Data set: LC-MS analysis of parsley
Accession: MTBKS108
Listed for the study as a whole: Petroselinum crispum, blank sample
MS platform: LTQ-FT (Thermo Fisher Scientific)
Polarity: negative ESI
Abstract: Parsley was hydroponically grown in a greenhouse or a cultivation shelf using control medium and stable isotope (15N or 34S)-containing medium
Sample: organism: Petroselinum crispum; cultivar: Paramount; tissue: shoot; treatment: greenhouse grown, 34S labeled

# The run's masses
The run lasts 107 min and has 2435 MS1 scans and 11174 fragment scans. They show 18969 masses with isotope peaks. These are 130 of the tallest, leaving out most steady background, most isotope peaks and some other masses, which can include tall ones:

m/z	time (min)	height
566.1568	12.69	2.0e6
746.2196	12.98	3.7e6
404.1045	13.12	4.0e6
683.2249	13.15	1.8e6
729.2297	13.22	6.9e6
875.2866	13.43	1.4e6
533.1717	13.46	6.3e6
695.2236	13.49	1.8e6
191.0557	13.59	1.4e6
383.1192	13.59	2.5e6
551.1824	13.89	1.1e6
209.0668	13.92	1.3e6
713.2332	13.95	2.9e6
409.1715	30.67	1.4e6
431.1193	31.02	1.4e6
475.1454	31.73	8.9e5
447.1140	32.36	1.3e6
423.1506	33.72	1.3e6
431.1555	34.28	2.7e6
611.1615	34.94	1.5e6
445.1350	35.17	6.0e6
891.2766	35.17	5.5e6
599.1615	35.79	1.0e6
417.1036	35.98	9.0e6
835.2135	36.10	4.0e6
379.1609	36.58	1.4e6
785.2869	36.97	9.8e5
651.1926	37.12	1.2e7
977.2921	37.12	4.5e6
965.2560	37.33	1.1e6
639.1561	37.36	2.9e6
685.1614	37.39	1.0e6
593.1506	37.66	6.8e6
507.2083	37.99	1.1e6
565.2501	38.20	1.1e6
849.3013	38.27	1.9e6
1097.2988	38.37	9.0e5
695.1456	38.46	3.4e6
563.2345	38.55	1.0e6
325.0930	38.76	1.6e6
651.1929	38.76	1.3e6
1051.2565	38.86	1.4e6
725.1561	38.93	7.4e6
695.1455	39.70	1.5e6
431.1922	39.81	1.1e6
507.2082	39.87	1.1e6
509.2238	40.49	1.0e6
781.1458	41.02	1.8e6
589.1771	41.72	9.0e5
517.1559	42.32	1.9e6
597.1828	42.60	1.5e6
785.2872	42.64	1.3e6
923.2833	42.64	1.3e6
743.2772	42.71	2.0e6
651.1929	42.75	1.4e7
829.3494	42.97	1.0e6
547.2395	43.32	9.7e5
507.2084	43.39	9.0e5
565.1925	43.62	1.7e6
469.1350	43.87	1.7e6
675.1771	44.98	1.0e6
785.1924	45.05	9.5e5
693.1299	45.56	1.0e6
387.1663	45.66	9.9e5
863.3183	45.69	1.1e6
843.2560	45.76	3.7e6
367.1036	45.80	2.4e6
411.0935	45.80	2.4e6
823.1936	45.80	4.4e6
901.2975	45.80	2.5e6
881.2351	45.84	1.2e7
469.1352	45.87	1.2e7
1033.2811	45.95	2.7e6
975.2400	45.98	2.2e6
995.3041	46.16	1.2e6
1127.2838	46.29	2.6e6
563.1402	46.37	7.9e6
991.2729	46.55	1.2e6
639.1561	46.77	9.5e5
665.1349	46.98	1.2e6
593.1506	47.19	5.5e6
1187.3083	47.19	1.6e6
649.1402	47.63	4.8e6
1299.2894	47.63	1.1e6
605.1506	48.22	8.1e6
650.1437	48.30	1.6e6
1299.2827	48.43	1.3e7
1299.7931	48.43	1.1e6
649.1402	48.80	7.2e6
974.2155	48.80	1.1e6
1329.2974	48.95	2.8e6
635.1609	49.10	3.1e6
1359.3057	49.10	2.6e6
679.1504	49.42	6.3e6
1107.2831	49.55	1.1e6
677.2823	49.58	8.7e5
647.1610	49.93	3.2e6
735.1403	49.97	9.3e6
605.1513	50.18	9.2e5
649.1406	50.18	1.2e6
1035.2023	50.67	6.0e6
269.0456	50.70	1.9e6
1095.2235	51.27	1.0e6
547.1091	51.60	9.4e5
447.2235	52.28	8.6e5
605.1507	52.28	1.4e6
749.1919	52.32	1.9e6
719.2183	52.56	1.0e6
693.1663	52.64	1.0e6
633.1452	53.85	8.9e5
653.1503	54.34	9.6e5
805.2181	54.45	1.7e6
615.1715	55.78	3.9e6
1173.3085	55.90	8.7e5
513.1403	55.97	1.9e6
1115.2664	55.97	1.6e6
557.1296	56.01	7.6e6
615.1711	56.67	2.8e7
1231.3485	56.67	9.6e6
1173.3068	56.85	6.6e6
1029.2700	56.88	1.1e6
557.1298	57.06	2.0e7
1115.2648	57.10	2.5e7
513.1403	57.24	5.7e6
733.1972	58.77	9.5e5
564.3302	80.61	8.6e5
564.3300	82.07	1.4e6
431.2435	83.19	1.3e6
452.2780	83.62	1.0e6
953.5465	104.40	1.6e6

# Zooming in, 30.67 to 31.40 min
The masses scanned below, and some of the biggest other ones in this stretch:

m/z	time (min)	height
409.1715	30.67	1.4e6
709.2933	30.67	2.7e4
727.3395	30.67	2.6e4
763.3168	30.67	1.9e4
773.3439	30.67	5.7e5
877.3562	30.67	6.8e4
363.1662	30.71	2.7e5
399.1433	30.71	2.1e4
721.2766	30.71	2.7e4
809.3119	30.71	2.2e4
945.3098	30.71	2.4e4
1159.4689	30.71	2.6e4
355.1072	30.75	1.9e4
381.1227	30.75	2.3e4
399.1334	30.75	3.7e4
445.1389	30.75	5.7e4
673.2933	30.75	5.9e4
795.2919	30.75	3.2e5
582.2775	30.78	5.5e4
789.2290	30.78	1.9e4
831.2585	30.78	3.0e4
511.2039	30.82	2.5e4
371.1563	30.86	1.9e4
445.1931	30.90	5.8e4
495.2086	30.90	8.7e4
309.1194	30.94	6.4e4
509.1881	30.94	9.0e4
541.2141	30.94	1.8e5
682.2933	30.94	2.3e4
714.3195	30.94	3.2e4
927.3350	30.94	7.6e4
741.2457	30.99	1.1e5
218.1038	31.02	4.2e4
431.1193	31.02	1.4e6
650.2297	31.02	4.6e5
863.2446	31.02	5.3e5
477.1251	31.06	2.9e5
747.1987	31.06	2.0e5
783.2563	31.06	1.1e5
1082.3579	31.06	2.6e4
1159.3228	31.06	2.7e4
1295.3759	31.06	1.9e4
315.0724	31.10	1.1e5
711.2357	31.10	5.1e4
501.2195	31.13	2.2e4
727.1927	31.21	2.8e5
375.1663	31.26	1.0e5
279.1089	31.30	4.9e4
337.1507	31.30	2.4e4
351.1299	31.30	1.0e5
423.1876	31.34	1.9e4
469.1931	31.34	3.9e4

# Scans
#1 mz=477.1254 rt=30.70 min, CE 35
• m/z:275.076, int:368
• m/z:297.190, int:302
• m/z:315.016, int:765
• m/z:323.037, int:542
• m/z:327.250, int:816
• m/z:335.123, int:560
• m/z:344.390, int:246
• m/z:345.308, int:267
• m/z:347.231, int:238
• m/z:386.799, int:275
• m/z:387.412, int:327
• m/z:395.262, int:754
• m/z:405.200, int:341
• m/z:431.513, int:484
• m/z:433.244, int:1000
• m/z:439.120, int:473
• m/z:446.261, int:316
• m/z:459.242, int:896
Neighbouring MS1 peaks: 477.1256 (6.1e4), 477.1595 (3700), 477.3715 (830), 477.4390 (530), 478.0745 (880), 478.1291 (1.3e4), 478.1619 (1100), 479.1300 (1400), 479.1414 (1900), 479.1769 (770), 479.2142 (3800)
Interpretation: Tentative composition C19H25O14-. Another ion of the same compound would help confirm this. Some main peaks are unassigned, so the spectrum may be mixed.

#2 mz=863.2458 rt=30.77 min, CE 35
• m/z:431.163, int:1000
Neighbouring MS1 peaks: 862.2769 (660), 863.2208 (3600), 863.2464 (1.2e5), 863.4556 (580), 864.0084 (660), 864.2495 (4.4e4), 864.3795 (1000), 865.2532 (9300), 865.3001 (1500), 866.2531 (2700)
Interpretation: Tentative composition C36H47O24-. Another ion of the same compound would help confirm this.

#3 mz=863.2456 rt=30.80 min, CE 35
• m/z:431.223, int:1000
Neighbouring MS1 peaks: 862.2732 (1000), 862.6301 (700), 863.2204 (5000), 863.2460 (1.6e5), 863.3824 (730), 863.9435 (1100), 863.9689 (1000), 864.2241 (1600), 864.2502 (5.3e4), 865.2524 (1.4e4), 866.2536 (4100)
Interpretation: Ion C36H47O24-, likely [2M-H]- of C18H24O12; structure open. Another ion of the same compound would help confirm this. Estimated probability 0.74.
Peak formulas, by exact mass:
- m/z 431.223 C28H31O4-

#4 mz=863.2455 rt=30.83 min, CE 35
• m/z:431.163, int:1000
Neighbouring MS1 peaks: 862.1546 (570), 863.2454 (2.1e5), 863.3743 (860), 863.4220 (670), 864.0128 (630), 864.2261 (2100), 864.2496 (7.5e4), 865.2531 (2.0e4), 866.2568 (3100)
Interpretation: Ion formula C36H47O24-; adduct and structure open. Another ion of the same compound would help confirm this.

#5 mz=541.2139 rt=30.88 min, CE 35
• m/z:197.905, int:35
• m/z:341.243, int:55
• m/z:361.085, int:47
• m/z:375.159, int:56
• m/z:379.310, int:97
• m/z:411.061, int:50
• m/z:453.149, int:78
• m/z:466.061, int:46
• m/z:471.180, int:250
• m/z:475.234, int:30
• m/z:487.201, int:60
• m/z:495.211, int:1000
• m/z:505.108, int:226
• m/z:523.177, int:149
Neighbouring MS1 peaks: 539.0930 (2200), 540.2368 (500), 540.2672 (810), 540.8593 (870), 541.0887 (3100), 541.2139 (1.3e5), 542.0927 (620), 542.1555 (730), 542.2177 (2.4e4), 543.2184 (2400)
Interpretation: Tentative composition C22H37O15-.

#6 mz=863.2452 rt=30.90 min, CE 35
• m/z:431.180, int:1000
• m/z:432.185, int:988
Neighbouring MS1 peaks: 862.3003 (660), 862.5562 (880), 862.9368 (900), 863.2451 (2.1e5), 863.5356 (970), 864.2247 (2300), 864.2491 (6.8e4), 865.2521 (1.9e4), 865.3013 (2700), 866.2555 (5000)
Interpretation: Ion C36H47O24-, likely [2M-H]- of C18H24O12; structure open. Another ion of the same compound would help confirm this. Estimated probability 0.92.
Peak formulas, by exact mass:
- m/z 431.180 C34H23-

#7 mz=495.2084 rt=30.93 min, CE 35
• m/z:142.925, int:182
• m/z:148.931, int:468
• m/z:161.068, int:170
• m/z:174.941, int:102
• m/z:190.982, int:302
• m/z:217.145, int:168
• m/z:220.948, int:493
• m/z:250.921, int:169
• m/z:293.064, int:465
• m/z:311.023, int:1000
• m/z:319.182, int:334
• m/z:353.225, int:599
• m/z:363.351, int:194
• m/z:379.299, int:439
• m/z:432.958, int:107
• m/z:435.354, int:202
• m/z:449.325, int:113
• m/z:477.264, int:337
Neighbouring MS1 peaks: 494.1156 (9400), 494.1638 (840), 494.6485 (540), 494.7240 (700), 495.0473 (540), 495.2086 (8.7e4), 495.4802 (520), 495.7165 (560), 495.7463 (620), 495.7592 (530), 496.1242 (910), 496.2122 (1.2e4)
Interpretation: Tentative composition C21H35O13-. Another ion of the same compound would help confirm this. Some main peaks are unassigned, so the spectrum may be mixed.

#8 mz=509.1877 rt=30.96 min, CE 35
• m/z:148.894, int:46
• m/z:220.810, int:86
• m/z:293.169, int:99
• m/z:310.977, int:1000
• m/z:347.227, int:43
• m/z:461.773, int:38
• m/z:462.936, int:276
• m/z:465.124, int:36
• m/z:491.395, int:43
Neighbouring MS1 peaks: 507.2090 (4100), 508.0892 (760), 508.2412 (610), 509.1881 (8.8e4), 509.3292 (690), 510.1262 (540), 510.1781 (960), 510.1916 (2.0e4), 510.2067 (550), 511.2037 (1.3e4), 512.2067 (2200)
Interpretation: Tentative composition C21H33O14-. This scan alone may not settle the call. Some main peaks are unassigned, so the spectrum may be mixed.

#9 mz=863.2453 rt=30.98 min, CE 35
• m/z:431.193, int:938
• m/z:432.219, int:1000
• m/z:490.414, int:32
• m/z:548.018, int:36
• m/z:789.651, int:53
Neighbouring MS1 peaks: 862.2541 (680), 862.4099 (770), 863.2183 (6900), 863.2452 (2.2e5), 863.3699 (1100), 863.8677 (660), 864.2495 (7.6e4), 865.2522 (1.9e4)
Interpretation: Ion formula C36H47O24-; adduct and structure open. Another ion of the same compound would help confirm this.

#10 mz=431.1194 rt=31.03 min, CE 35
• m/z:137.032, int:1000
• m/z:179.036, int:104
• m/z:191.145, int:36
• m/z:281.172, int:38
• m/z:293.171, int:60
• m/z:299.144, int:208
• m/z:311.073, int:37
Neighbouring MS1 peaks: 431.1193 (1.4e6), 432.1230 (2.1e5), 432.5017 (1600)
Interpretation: Ion formula C18H23O12-; adduct and structure open. This scan alone may not settle the call. Some main peaks are unassigned, so the spectrum may be mixed.

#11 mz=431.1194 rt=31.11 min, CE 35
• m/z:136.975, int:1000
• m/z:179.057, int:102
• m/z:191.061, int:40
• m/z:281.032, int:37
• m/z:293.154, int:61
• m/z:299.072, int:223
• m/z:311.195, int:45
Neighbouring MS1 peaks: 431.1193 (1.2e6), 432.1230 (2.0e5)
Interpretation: Ion formula C18H23O12-; adduct and structure open. This scan alone may not settle the call. Some main peaks are unassigned, so the spectrum may be mixed.

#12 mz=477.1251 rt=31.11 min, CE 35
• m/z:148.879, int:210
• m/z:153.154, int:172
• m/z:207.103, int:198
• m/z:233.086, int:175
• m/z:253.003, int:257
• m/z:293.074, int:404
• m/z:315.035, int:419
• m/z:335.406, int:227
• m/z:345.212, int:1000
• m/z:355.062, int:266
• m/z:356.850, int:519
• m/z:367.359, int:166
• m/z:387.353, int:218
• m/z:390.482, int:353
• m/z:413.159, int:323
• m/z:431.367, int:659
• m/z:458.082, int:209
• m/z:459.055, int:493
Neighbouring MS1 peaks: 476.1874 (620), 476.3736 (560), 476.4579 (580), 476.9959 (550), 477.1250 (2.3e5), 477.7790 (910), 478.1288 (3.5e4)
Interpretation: Ion formula C19H25O14-; adduct and structure open. Another ion of the same compound would help confirm this. Some main peaks are unassigned, so the spectrum may be mixed.

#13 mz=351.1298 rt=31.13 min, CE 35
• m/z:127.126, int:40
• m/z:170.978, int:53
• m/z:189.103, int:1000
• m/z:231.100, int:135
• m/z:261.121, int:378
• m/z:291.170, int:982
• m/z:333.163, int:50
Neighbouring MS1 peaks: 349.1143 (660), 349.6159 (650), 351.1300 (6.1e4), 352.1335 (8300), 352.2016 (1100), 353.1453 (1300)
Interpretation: Ion formula C14H23O10-; adduct and structure open. This scan alone may not settle the call. Some main peaks are unassigned, so the spectrum may be mixed.

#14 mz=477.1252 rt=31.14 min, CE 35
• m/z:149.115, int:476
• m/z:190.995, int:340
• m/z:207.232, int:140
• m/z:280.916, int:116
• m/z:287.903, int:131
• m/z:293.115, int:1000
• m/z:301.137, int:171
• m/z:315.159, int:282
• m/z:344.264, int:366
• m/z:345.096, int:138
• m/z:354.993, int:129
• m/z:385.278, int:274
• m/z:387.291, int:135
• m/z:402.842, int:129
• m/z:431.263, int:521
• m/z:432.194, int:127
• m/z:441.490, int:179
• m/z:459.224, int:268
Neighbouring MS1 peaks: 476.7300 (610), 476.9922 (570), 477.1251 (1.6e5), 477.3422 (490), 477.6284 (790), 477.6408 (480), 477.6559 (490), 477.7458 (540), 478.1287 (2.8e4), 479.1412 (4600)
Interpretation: Ion formula C19H25O14-; adduct and structure open. Another ion of the same compound would help confirm this. Some main peaks are unassigned, so the spectrum may be mixed.

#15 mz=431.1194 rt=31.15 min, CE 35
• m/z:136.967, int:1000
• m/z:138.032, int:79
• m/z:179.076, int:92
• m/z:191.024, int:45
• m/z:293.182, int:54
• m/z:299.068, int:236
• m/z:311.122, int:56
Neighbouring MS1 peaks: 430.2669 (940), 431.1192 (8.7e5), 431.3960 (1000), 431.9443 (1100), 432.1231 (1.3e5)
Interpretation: Ion formula C18H23O12-; adduct and structure open. This scan alone may not settle the call. Some main peaks are unassigned, so the spectrum may be mixed.

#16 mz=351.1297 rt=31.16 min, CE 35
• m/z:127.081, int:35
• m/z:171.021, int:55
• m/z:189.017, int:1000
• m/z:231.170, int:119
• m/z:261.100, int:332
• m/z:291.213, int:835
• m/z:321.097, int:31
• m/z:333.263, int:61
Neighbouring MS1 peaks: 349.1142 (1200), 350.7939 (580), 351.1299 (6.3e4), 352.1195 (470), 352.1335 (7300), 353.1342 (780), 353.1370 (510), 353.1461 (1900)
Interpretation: Ion formula C14H23O10-; adduct and structure open. This scan alone may not settle the call. Some main peaks are unassigned, so the spectrum may be mixed.

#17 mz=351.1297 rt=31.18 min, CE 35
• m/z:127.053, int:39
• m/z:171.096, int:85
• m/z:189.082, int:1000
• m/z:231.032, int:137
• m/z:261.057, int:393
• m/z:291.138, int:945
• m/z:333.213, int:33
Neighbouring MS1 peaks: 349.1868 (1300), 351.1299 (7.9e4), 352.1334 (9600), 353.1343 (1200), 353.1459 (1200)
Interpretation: Ion formula C14H23O10-; adduct and structure open. This scan alone may not settle the call. Some main peaks are unassigned, so the spectrum may be mixed.

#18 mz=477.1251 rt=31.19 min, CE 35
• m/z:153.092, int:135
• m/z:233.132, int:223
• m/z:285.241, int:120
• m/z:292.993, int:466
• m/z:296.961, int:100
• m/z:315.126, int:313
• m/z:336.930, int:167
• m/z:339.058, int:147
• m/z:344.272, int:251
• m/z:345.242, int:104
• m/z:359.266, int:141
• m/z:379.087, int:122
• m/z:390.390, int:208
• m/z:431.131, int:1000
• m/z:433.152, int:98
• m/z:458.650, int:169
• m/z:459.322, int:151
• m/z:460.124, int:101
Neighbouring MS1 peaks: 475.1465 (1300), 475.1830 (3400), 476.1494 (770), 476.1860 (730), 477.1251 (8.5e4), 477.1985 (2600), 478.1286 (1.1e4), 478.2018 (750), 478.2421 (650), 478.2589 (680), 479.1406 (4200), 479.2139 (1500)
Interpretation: Ion formula C19H25O14-; adduct and structure open. Another ion of the same compound would help confirm this. Some main peaks are unassigned, so the spectrum may be mixed.

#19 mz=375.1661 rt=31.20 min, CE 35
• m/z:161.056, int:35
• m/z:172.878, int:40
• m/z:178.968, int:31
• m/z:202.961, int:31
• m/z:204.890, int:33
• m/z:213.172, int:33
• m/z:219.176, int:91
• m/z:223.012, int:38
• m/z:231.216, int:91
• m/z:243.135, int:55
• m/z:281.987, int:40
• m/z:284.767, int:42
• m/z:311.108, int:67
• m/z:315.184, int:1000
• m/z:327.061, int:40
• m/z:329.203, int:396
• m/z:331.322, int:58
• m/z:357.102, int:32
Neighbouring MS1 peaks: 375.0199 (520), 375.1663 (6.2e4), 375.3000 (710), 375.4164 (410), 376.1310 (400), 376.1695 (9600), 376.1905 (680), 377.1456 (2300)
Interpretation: Tentative composition C17H27O9-. Another ion of the same compound would help confirm this.

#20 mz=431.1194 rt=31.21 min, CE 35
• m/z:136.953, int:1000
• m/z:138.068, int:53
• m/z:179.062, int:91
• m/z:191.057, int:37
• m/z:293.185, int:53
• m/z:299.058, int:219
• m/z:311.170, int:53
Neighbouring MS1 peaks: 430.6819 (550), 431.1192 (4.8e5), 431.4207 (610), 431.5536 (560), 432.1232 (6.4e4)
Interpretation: Ion formula C18H23O12-; adduct and structure open. This scan alone may not settle the call. Some main peaks are unassigned, so the spectrum may be mixed.

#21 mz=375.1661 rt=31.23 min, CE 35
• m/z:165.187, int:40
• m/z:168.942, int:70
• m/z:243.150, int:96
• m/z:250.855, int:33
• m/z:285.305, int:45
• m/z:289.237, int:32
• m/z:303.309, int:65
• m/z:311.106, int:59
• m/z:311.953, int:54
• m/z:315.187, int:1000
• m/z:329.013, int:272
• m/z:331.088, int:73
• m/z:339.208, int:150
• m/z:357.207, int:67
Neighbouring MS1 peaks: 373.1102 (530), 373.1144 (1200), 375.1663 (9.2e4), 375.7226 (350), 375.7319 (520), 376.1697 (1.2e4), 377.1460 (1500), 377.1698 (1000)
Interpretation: Tentative composition C17H27O9-. Another ion of the same compound would help confirm this. Some main peaks are unassigned, so the spectrum may be mixed.

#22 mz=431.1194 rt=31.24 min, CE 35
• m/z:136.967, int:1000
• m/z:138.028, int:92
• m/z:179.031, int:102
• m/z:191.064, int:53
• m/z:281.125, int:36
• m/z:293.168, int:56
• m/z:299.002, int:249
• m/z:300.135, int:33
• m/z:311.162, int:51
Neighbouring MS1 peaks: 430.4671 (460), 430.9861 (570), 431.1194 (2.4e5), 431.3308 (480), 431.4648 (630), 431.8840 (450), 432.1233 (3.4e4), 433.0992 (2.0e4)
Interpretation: Ion formula C18H23O12-; adduct and structure open. This scan alone may not settle the call. Some main peaks are unassigned, so the spectrum may be mixed.

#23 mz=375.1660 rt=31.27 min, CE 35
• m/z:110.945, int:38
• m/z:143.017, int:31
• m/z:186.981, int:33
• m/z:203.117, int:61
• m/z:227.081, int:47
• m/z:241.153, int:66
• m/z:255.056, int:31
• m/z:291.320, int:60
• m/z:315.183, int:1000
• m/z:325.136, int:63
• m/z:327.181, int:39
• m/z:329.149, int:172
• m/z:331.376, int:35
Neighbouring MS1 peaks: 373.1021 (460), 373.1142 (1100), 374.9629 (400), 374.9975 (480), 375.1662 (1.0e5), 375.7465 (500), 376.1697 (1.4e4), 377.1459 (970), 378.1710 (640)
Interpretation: Tentative composition C17H27O9-. Another ion of the same compound would help confirm this.

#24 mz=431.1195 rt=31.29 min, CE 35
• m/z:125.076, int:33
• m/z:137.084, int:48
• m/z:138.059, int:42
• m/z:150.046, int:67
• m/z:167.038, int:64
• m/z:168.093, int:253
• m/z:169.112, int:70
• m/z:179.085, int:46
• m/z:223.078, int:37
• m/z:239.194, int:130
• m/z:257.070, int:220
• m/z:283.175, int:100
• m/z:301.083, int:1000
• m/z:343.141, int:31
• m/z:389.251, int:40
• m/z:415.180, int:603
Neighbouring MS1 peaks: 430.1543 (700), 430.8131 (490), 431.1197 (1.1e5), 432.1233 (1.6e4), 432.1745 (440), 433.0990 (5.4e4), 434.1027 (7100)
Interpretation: Ion formula C18H23O12-; adduct and structure open. This scan alone may not settle the call. Some main peaks are unassigned, so the spectrum may be mixed.

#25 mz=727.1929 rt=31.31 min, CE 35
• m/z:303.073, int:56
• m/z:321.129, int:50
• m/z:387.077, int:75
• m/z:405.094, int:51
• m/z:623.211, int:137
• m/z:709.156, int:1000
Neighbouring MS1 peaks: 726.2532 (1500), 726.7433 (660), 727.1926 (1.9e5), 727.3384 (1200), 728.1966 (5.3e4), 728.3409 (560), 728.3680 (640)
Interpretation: Candidate ion formulas, none certain: C22H40N4O21P-, score 0.32.

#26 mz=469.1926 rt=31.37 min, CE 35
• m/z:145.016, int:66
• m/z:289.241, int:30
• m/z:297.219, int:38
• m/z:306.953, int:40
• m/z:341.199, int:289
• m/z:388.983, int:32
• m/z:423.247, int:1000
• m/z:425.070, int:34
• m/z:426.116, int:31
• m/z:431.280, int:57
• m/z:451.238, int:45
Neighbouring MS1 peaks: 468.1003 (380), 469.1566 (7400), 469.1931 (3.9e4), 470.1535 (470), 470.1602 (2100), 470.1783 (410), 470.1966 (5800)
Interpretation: Tentative composition C19H33O13-. Another ion of the same compound would help confirm this. Some main peaks are unassigned, so the spectrum may be mixed.

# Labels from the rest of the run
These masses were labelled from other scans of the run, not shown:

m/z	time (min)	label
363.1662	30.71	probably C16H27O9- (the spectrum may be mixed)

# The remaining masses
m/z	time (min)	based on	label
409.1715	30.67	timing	probably [M+HCOO]- of the molecule that gives 363.1662 (C16H28O9)
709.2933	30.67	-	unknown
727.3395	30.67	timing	probably [2M-H]- of the molecule that gives 363.1662 (C16H28O9)
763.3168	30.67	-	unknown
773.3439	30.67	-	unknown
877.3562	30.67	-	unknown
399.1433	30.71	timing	probably [M+Cl]- of the molecule that gives 363.1662 (C16H28O9)
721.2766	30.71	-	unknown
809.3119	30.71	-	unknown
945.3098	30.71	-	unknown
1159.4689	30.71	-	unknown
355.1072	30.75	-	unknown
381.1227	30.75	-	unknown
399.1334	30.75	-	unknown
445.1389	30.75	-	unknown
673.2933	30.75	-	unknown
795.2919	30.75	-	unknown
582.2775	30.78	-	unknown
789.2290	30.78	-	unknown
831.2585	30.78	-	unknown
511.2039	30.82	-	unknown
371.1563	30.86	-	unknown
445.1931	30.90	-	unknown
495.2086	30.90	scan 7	tentatively C21H35O13- (the spectrum may be mixed)
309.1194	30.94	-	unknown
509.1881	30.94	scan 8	tentatively C21H33O14- (the spectrum may be mixed)
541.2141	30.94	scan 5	tentatively C22H37O15-
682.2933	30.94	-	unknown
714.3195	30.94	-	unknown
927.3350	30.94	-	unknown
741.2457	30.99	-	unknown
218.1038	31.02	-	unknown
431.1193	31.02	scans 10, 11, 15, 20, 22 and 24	probably C18H23O12- (the spectrum may be mixed)
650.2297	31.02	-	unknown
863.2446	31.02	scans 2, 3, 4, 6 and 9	probably C18H24O12 [2M-H]-
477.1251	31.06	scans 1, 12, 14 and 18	tentatively C19H25O14- (the spectrum may be mixed)
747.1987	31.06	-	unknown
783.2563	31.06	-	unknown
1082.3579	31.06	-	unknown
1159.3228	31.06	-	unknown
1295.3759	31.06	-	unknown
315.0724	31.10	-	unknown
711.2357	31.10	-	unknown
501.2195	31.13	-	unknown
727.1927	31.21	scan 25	unknown
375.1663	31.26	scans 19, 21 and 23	tentatively C17H27O9-
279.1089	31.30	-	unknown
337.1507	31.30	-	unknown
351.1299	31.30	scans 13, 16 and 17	probably C14H23O10- (the spectrum may be mixed)
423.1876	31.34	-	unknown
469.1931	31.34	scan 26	tentatively C19H33O13- (the spectrum may be mixed)

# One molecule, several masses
- At 30.71 min, 4 masses probably come from one molecule, C16H28O9: 363.1662 [M-H]-, 409.1715 [M+HCOO]-, 399.1433 [M+Cl]- and 727.3395 [2M-H]-.